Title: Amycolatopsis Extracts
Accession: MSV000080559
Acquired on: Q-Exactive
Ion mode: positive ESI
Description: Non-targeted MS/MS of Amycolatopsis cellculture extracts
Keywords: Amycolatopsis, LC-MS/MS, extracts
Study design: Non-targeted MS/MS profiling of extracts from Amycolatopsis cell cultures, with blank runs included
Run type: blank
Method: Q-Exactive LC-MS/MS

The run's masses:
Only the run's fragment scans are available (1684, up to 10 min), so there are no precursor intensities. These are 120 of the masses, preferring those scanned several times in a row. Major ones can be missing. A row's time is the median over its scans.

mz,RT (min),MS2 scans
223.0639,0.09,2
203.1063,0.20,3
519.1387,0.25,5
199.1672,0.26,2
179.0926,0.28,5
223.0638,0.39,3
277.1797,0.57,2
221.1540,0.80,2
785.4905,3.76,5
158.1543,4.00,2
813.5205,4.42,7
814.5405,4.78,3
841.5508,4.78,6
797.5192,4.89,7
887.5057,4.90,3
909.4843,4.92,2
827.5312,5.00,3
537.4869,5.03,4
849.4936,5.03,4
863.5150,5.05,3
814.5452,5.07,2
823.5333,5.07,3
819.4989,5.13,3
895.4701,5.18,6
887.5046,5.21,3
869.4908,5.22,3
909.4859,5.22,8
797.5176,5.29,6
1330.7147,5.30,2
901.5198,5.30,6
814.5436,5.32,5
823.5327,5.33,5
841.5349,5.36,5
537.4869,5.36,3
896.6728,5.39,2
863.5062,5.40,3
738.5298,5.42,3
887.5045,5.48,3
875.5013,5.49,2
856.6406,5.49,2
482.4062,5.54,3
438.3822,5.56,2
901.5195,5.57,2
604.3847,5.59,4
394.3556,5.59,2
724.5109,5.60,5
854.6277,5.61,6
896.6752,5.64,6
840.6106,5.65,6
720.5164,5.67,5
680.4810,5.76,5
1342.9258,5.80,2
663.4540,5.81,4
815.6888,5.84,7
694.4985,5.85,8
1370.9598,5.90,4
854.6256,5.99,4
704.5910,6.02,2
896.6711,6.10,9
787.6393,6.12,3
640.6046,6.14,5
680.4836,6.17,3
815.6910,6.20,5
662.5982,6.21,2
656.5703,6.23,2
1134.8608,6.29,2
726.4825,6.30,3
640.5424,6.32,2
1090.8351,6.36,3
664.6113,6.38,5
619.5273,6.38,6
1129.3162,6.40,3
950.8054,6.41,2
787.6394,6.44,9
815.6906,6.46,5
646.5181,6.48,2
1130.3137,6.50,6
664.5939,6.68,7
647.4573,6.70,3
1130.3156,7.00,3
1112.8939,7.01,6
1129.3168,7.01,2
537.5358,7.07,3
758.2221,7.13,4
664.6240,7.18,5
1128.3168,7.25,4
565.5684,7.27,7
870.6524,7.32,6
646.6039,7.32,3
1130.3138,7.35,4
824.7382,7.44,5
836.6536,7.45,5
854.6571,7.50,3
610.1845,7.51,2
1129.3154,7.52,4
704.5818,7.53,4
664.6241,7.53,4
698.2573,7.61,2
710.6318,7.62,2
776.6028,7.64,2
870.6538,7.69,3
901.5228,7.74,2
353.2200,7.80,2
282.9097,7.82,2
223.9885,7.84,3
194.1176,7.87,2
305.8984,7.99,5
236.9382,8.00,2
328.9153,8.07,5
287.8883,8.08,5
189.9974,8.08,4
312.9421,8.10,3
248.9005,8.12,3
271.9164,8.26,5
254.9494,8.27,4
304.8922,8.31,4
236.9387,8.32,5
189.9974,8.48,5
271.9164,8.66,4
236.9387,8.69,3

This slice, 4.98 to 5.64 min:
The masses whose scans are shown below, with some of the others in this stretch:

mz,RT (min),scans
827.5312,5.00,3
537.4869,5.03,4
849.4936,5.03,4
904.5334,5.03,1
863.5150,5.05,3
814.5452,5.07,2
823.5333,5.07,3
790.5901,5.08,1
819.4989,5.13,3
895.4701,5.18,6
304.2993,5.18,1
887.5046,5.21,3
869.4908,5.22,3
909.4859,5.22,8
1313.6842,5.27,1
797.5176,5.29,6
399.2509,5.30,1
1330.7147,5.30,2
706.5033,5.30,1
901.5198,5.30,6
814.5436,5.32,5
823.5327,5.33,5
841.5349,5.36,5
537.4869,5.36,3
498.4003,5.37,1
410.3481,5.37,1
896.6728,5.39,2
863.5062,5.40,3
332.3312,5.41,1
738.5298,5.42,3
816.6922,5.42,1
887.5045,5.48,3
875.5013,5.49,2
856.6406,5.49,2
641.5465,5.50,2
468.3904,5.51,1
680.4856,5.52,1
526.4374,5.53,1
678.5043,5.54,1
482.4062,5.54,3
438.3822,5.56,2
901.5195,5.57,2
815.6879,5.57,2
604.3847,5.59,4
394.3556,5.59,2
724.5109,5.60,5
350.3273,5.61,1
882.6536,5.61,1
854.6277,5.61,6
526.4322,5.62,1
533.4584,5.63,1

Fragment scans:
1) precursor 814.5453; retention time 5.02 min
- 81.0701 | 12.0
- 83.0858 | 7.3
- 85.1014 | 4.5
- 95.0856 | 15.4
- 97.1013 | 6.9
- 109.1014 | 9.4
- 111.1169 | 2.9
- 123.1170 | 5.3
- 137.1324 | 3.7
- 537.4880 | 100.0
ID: Fragments are those of a phosphatidylinositol. Mass fits PI 31:0, C40H77O13P, as [M+NH4]+.
Fragment ions:
- 81.0701 C6H9+
- 83.0858 C6H11+
- 85.1014 C6H13+
- 95.0856 C7H11+
- 97.1013 C7H13+
- 109.1014 C8H13+
- 123.1170 C9H15+
- 537.4880 C34H65O4+

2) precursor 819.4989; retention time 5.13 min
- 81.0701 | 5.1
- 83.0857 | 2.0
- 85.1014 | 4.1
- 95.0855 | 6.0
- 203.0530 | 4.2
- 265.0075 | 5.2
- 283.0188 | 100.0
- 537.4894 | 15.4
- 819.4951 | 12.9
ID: Appears at about the same time as scan 1, and together they fit one molecule, C40H77O13P, as [M+NH4]+ there and [M+Na]+ here. A weak lead: PI 31:0, C40H77O13P, [M+Na]+. (p = 0.57).
Fragment ions:
- 81.0701 C6H9+
- 85.1014 C6H13+
- 95.0855 C7H11+
- 203.0530 C6H12NaO6+
- 819.4951 C40H77NaO13P+ (precursor)

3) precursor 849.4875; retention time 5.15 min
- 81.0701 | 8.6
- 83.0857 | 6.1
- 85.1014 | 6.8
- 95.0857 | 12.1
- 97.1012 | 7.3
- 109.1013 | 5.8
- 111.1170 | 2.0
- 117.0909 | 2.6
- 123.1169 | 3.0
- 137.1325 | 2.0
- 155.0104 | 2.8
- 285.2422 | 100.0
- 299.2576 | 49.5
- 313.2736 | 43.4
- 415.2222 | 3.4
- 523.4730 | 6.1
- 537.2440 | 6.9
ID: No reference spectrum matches. Formula: undetermined. Fragments with one fitting formula: 97.1012 C7H13+, 85.1014 C6H13+, 83.0857 C6H11+.

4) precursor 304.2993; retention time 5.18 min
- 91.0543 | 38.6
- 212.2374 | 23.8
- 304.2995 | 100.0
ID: [M]+ of C21H38N; a weak lead is Benzododecinium, CCCCCCCCCCCC[N+](C)(C)Cc1ccccc1 or something close to it. (p = 0.63). Likely class: Benzene and substituted derivatives.
Fragment ions:
- 91.0543 C7H7+
- 212.2374 C14H30N+ (loss of C7H8)
- 304.2995 C21H38N+ (precursor)

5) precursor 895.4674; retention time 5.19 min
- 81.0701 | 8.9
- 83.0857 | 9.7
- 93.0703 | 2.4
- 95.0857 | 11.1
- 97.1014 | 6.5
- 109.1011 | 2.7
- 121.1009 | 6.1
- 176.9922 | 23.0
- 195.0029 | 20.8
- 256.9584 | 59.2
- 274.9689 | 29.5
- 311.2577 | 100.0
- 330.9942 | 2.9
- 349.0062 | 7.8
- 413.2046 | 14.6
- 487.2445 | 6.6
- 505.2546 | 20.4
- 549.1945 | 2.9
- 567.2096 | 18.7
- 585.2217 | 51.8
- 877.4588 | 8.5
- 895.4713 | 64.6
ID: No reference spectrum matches. Formula: undetermined. Fragments with one fitting formula: 97.1014 C7H13+, 83.0857 C6H11+.

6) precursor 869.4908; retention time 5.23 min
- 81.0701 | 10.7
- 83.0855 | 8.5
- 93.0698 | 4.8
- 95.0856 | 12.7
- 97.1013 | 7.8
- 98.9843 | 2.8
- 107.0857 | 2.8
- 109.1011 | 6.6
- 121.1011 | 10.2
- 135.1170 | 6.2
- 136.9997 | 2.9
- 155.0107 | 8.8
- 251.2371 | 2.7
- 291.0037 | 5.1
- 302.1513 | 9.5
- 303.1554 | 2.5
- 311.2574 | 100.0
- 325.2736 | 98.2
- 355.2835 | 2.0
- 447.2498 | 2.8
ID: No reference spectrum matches. Formula: undetermined. Fragments with one fitting formula: 97.1013 C7H13+, 83.0855 C6H11+.

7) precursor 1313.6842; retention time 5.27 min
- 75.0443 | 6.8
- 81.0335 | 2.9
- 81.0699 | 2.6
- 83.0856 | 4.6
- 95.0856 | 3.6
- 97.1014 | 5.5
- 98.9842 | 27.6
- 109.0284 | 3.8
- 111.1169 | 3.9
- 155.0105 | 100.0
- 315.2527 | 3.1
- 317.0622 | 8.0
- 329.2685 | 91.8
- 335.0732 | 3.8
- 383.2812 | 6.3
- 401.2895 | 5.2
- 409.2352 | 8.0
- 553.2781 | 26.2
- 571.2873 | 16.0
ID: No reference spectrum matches. Formula: undetermined. Fragments with one fitting formula: 97.1014 C7H13+, 75.0443 C3H7O2+.

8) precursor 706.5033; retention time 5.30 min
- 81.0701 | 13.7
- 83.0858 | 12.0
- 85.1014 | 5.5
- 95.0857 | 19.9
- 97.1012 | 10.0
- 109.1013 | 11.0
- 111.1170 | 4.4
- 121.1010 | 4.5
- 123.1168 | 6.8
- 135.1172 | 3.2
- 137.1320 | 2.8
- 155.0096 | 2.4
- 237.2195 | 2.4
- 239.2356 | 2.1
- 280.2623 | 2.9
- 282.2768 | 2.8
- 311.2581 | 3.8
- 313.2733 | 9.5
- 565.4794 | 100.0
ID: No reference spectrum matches. Candidate ion formulas, none certain: C37H73NO9P+ 0.29. Precursor loses C2H8NO4P to 565.4794. Fragments with one fitting formula: 97.1012 C7H13+, 85.1014 C6H13+, 83.0858 C6H11+.

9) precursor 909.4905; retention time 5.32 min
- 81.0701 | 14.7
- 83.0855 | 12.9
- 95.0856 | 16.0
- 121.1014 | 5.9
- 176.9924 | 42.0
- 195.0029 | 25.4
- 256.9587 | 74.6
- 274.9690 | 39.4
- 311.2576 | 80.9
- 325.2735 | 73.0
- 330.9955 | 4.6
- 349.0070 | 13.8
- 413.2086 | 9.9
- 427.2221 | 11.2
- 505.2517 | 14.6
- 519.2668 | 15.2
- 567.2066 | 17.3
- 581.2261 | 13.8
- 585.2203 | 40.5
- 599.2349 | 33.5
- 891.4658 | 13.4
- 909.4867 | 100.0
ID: Best ion formula, uncertain: C42H80NaO15P2+. (p = 0.59).
Fragment ions:
- 81.0701 C6H9+
- 83.0855 C6H11+
- 95.0856 C7H11+
- 121.1014 C9H13+
- 176.9924 C3H7NaO5P+
- 195.0029 C3H9NaO6P+
- 567.2066 C22H42NaO11P2+
- 909.4867 C42H80NaO15P2+ (precursor)

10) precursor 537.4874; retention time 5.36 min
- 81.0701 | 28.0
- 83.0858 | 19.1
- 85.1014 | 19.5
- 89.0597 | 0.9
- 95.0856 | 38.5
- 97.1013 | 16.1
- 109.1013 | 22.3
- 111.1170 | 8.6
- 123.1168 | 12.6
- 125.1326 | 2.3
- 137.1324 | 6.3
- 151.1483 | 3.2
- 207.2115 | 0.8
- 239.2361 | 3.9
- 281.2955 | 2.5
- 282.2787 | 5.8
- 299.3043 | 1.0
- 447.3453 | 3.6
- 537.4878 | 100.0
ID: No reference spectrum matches. Candidate ion formulas, none certain: C34H65O4+ 0.49. Fragments with one fitting formula: 125.1326 C9H17+, 111.1170 C8H15+, 97.1013 C7H13+, 85.1014 C6H13+, 83.0858 C6H11+.

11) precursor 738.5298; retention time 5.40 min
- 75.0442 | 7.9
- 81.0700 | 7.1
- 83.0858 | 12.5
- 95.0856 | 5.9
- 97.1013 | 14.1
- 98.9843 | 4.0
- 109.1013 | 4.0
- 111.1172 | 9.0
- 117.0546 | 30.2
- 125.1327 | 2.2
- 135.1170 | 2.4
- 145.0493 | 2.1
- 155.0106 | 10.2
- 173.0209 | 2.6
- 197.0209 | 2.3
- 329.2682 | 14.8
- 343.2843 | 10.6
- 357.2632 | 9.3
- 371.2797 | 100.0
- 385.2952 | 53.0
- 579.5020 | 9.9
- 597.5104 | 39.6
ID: Best ion formula, uncertain: C38H77NO10P+. (p = 0.65).
Fragment ions:
- 75.0442 C3H7O2+
- 81.0700 C6H9+
- 83.0858 C6H11+
- 95.0856 C7H11+
- 97.1013 C7H13+
- 98.9843 H4O4P+
- 111.1172 C8H15+
- 117.0546 C5H9O3+
- 155.0106 C3H8O5P+
- 329.2682 C19H37O4+
- 343.2843 C20H39O4+
- 357.2632 C20H37O5+
- 371.2797 C21H39O5+
- 385.2952 C22H41O5+
- 579.5020 C36H67O5+
- 597.5104 C36H69O6+ (loss of C2H8NO4P)

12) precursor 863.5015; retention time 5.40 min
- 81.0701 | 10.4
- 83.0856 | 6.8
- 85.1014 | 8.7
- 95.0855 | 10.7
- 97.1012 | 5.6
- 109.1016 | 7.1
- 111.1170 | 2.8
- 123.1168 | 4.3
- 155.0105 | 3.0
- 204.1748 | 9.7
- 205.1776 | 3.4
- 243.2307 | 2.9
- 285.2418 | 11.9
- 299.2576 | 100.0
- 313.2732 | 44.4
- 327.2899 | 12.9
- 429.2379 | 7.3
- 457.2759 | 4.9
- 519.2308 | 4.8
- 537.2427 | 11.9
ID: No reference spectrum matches. Formula: undetermined. Fragments with one fitting formula: 97.1012 C7H13+, 85.1014 C6H13+, 83.0856 C6H11+.

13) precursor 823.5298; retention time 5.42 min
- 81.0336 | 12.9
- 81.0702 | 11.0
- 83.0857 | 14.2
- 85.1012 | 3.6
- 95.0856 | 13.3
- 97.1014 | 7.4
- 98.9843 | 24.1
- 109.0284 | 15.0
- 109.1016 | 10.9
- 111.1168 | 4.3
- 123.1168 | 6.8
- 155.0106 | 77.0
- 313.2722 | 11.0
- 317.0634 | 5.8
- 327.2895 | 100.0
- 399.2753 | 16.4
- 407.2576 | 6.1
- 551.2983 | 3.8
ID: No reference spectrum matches. Formula: undetermined. Fragments with one fitting formula: 97.1014 C7H13+, 83.0857 C6H11+.

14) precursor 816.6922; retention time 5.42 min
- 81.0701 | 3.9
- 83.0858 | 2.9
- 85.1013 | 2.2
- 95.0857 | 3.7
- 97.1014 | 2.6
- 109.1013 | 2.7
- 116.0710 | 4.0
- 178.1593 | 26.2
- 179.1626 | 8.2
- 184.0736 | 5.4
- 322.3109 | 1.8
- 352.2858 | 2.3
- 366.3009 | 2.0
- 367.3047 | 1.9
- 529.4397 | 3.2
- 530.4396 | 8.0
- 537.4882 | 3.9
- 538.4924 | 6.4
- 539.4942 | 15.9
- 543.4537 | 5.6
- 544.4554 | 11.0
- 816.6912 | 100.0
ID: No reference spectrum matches. Formula: undetermined. Fragments with one fitting formula: 116.0710 C5H10NO2+, 97.1014 C7H13+, 85.1013 C6H13+, 83.0858 C6H11+.

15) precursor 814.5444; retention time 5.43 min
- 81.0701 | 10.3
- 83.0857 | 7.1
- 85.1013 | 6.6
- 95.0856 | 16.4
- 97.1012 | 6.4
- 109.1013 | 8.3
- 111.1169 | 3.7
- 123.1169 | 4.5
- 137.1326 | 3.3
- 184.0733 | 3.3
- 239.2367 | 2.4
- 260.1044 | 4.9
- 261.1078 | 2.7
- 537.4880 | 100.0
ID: PI 31:0, C40H77O13P, [M+NH4]+; phosphatidylinositol by its class-specific fragments.
Fragment ions:
- 81.0701 C6H9+
- 83.0857 C6H11+
- 85.1013 C6H13+
- 95.0856 C7H11+
- 97.1012 C7H13+
- 109.1013 C8H13+
- 123.1169 C9H15+
- 260.1044 C11H19NO4P+
- 537.4880 C34H65O4+

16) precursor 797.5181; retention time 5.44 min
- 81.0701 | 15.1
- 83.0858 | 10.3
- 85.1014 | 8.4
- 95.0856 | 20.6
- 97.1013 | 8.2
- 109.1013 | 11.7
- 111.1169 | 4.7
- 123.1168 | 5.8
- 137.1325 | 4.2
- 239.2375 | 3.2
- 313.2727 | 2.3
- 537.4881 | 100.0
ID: Appears at about the same time as scan 15, and the two masses fit one molecule, C40H77O13P, as [M+NH4]+ there and [M+H]+ here. So this ion is probably C40H78O13P+.
Fragment ions:
- 81.0701 C6H9+
- 83.0858 C6H11+
- 85.1014 C6H13+
- 95.0856 C7H11+
- 97.1013 C7H13+
- 109.1013 C8H13+
- 111.1169 C8H15+
- 123.1168 C9H15+
- 137.1325 C10H17+
- 537.4881 C34H65O4+

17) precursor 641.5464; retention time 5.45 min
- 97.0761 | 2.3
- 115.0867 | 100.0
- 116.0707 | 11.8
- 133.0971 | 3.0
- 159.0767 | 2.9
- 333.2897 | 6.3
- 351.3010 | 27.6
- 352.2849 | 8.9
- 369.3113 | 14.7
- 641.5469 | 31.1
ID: Likely formula C37H72N2O6 ([M+H]+, ion C37H73N2O6+). (p = 0.96). Likely class: Carboxylic acids and derivatives.
Possible structures for C37H72N2O6 [M+H]+ (probability):
- CCCCCCCCCCCCCC(O)CC(=O)OC(CCCCCCCCCCCCC)CC(=O)NC(CCCN)C(=O)O (in silico) (0.12)
- CC(C)CCCCCCCCCCC(O)CC(=O)OC(CCCCCCCCCCC(C)C)CC(=O)NC(CCCN)C(=O)O (in silico) (0.05)
- other (0.83)
Fragment ions:
- 115.0867 C5H11N2O+
- 116.0707 C5H10NO2+
- 333.2897 C21H37N2O+
- 351.3010 C21H39N2O2+
- 352.2849 C21H38NO3+
- 369.3113 C21H41N2O3+
- 641.5469 C37H73N2O6+ (precursor)

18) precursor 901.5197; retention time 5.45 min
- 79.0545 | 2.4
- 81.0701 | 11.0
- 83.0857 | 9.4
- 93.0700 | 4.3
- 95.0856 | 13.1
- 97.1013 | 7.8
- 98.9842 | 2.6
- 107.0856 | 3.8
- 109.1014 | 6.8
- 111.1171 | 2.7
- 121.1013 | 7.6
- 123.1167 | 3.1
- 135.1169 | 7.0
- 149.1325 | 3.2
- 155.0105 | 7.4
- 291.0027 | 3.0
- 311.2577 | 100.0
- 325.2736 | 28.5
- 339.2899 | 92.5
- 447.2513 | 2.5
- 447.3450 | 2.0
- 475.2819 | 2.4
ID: Best ion formula, uncertain: C43H83O15P2+. (p = 0.83).
Fragment ions:
- 81.0701 C6H9+
- 83.0857 C6H11+
- 93.0700 C7H9+
- 95.0856 C7H11+
- 97.1013 C7H13+
- 109.1014 C8H13+
- 121.1013 C9H13+
- 135.1169 C10H15+
- 155.0105 C3H8O5P+
- 311.2577 C19H35O3+
- 325.2736 C20H37O3+
- 339.2899 C21H39O3+

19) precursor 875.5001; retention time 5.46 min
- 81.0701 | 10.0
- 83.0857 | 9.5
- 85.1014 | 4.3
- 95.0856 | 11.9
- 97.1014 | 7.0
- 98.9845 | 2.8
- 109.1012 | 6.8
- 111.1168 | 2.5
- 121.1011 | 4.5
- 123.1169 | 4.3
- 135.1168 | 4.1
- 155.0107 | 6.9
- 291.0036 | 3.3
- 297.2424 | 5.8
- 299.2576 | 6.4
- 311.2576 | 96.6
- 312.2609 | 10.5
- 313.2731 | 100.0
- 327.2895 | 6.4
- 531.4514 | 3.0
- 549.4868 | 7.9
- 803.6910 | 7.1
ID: Likely formula C41H80O15P2 ([M+H]+, ion C41H81O15P2+). (p = 0.97).
Possible structures for C41H80O15P2 [M+H]+ (probability):
- CCCCCCC=CCCCCCCCC(=O)OCC(O)COP(=O)(O)OCC(O)COP(=O)(O)OCC(O)COC(=O)CCCCCCCCCCCCCCC (0.21)
- CCCCCCC=CCCCCCCCC(=O)OC(COC(=O)CCCCCCCCCCCCCCC)COP(=O)(O)OCC(O)COP(=O)(O)OCC(O)CO (0.13)
- other (0.66)
Fragment ions:
- 81.0701 C6H9+
- 83.0857 C6H11+
- 85.1014 C6H13+
- 95.0856 C7H11+
- 97.1014 C7H13+
- 109.1012 C8H13+
- 121.1011 C9H13+
- 123.1169 C9H15+
- 135.1168 C10H15+
- 155.0107 C3H8O5P+
- 297.2424 C18H33O3+
- 299.2576 C18H35O3+
- 311.2576 C19H35O3+
- 313.2731 C19H37O3+
- 327.2895 C20H39O3+

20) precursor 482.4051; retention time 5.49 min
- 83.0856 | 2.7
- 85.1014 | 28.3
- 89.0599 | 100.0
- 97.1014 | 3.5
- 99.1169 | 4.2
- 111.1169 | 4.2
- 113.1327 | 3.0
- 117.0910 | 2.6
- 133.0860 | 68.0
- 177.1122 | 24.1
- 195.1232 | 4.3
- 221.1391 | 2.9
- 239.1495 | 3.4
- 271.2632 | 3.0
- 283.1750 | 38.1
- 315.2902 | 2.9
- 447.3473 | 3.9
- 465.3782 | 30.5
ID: Likely formula C25H52O7 ([M+NH4]+, ion C25H56NO7+). (p = 0.99).
Fragment ions:
- 85.1014 C6H13+
- 99.1169 C7H15+
- 111.1169 C8H15+
- 195.1232 C8H19O5+
- 283.1750 C12H27O7+ (loss of C13H29N)
- 465.3782 C25H53O7+ (loss of NH3)

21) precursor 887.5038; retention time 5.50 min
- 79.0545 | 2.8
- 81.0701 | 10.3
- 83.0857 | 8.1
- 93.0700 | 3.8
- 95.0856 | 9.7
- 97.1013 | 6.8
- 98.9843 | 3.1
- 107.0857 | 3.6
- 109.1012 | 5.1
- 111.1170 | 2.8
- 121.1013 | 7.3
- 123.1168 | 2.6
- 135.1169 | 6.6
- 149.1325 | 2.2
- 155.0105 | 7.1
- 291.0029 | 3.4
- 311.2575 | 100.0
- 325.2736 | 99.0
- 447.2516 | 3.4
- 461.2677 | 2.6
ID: Best ion formula, uncertain: C42H81O15P2+. (p = 0.58).
Possible structures for C42H80O15P2 [M+H]+ (probability):
- CCCCCCC=CCCCCCCCC(=O)OCC(O)COP(=O)(O)OCC(O)COP(=O)(O)OCC(O)COC(=O)CCCCCCCC=CCCCCCCC (in silico) (0.11)
- other (0.89)
Fragment ions:
- 81.0701 C6H9+
- 83.0857 C6H11+
- 95.0856 C7H11+
- 97.1013 C7H13+
- 109.1012 C8H13+
- 121.1013 C9H13+
- 135.1169 C10H15+
- 155.0105 C3H8O5P+
- 311.2575 C19H35O3+
- 325.2736 C20H37O3+

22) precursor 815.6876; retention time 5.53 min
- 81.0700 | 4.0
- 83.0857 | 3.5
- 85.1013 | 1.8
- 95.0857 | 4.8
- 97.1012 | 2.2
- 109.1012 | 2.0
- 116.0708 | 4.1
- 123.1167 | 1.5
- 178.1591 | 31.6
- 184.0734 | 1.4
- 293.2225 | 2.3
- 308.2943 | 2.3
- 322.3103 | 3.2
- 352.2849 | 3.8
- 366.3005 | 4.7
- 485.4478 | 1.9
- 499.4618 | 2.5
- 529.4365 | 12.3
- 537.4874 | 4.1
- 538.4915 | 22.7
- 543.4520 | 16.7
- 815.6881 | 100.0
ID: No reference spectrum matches. Formula: undetermined. Fragments with one fitting formula: 116.0708 C5H10NO2+, 97.1012 C7H13+, 85.1013 C6H13+, 83.0857 C6H11+.

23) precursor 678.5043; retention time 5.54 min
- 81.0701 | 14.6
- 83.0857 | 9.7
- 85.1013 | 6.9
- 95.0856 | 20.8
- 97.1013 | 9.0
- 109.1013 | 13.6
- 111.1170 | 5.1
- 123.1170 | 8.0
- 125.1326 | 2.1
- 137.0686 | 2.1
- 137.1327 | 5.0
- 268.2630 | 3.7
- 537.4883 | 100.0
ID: Ion formula C36H73NO8P+; adduct and structure open. (p = 1.00).
Fragment ions:
- 81.0701 C6H9+
- 83.0857 C6H11+
- 85.1013 C6H13+
- 95.0856 C7H11+
- 97.1013 C7H13+
- 109.1013 C8H13+
- 111.1170 C8H15+
- 123.1170 C9H15+
- 137.1327 C10H17+
- 537.4883 C34H65O4+ (loss of C2H8NO4P)

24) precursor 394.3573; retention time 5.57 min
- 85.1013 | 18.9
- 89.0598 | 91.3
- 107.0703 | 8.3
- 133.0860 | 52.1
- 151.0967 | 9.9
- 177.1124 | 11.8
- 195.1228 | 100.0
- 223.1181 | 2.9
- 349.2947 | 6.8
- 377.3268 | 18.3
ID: Likely formula C21H44O5 ([M+NH4]+, ion C21H48NO5+). (p = 0.97).
Possible structures for C21H44O5 [M+NH4]+ (probability):
- 2-[2-[2-(2-tridecoxyethoxy)ethoxy]ethoxy]ethanol, CCCCCCCCCCCCCOCCOCCOCCOCCO (0.13)
- 2-[2-[2-(2-tridecan-7-yloxyethoxy)ethoxy]ethoxy]ethanol, CCCCCCC(CCCCCC)OCCOCCOCCOCCO (0.06)
- CCCCCCCCCCCC(C)OCCOCCOCCOCCO (in silico) (0.04)
- other (0.77)
Fragment ions:
- 85.1013 C6H13+
- 107.0703 C4H11O3+
- 151.0967 C6H15O4+
- 195.1228 C8H19O5+ (loss of C13H29N)
- 349.2947 C19H41O5+ (loss of C2H7N)
- 377.3268 C21H45O5+ (loss of NH3)

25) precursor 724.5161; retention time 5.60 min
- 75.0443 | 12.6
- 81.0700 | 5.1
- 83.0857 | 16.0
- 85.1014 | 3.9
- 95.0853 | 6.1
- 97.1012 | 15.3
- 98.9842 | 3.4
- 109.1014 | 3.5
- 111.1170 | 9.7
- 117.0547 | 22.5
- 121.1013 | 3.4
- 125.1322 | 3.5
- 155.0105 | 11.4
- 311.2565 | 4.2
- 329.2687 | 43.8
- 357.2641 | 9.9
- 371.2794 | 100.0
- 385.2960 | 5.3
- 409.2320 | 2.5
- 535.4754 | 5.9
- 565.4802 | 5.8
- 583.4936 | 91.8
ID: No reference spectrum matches. Candidate ion formulas, none certain: C37H75NO10P+ 0.21; C44H70NO7+ 0.15. Precursor loses C2H8NO4P to 583.4936. Fragments with one fitting formula: 117.0547 C5H9O3+, 111.1170 C8H15+, 97.1012 C7H13+, 83.0857 C6H11+, 75.0443 C3H7O2+.

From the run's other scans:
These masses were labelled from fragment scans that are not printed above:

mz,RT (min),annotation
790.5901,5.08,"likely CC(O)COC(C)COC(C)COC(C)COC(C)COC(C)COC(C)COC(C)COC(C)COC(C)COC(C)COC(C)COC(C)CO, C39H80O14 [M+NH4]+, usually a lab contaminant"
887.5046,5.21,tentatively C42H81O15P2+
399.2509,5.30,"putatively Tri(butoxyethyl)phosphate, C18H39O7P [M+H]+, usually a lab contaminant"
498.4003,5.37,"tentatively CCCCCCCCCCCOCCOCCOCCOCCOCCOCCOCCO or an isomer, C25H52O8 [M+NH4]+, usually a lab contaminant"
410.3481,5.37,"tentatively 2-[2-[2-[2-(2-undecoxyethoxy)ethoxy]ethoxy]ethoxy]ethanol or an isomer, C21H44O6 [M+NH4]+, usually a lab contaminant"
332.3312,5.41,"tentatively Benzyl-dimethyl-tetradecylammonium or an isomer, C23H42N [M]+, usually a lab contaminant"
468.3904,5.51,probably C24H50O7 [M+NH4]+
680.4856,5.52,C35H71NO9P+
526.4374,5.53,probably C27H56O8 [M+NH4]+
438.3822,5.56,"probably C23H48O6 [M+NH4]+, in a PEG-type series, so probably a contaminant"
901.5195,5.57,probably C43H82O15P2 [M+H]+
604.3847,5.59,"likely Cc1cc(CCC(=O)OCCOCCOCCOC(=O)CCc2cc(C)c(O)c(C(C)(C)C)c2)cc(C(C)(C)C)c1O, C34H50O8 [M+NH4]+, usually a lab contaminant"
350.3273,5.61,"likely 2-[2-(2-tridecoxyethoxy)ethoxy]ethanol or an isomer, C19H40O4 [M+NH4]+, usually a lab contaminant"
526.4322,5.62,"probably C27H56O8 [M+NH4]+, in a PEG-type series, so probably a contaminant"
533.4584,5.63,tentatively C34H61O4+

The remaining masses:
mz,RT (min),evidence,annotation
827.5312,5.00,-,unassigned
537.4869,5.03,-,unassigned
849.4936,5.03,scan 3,unassigned
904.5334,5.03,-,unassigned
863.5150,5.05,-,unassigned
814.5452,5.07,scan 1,"PI 31:0, C40H77O13P [M+NH4]+"
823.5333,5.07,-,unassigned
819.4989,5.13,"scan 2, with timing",probably [M+Na]+ of the molecule that gives 814.5452 (PI 31:0)
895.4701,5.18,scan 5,unassigned
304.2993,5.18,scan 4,"tentatively Benzododecinium or an isomer, C21H38N [M]+, usually a lab contaminant"
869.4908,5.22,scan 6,unassigned
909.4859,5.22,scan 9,tentatively C42H80NaO15P2+
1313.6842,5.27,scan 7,unassigned
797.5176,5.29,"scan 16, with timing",probably [M+H]+ of the molecule that gives 814.5436 (PI 31:0)
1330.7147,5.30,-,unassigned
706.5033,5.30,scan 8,unassigned
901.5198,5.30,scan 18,tentatively C43H83O15P2+
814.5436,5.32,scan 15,"PI 31:0, C40H77O13P [M+NH4]+"
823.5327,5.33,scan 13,unassigned
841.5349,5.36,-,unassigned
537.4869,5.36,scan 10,unassigned
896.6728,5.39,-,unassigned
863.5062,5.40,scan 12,unassigned
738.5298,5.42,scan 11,tentatively C38H77NO10P+
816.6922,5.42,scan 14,unassigned
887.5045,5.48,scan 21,tentatively C42H81O15P2+
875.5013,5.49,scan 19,probably C41H80O15P2 [M+H]+
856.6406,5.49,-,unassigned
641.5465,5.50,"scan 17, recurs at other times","probably C37H72N2O6 [M+H]+ (perhaps background, or a peak's tail)"
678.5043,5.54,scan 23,C36H73NO8P+
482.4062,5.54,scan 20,"probably C25H52O7 [M+NH4]+, in a PEG-type series, so probably a contaminant"
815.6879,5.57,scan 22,unassigned
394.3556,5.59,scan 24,"probably C21H44O5 [M+NH4]+, in a PEG-type series, so probably a contaminant"
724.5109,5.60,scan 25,unassigned
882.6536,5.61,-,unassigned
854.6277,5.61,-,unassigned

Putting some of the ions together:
- At 5.07 min, 2 masses probably come from one molecule, PI 31:0 (C40H77O13P): 814.5452 [M+NH4]+ and 819.4989 [M+Na]+.
- At 5.32 min, 2 masses probably come from one molecule, PI 31:0 (C40H77O13P): 814.5436 [M+NH4]+ and 797.5176 [M+H]+.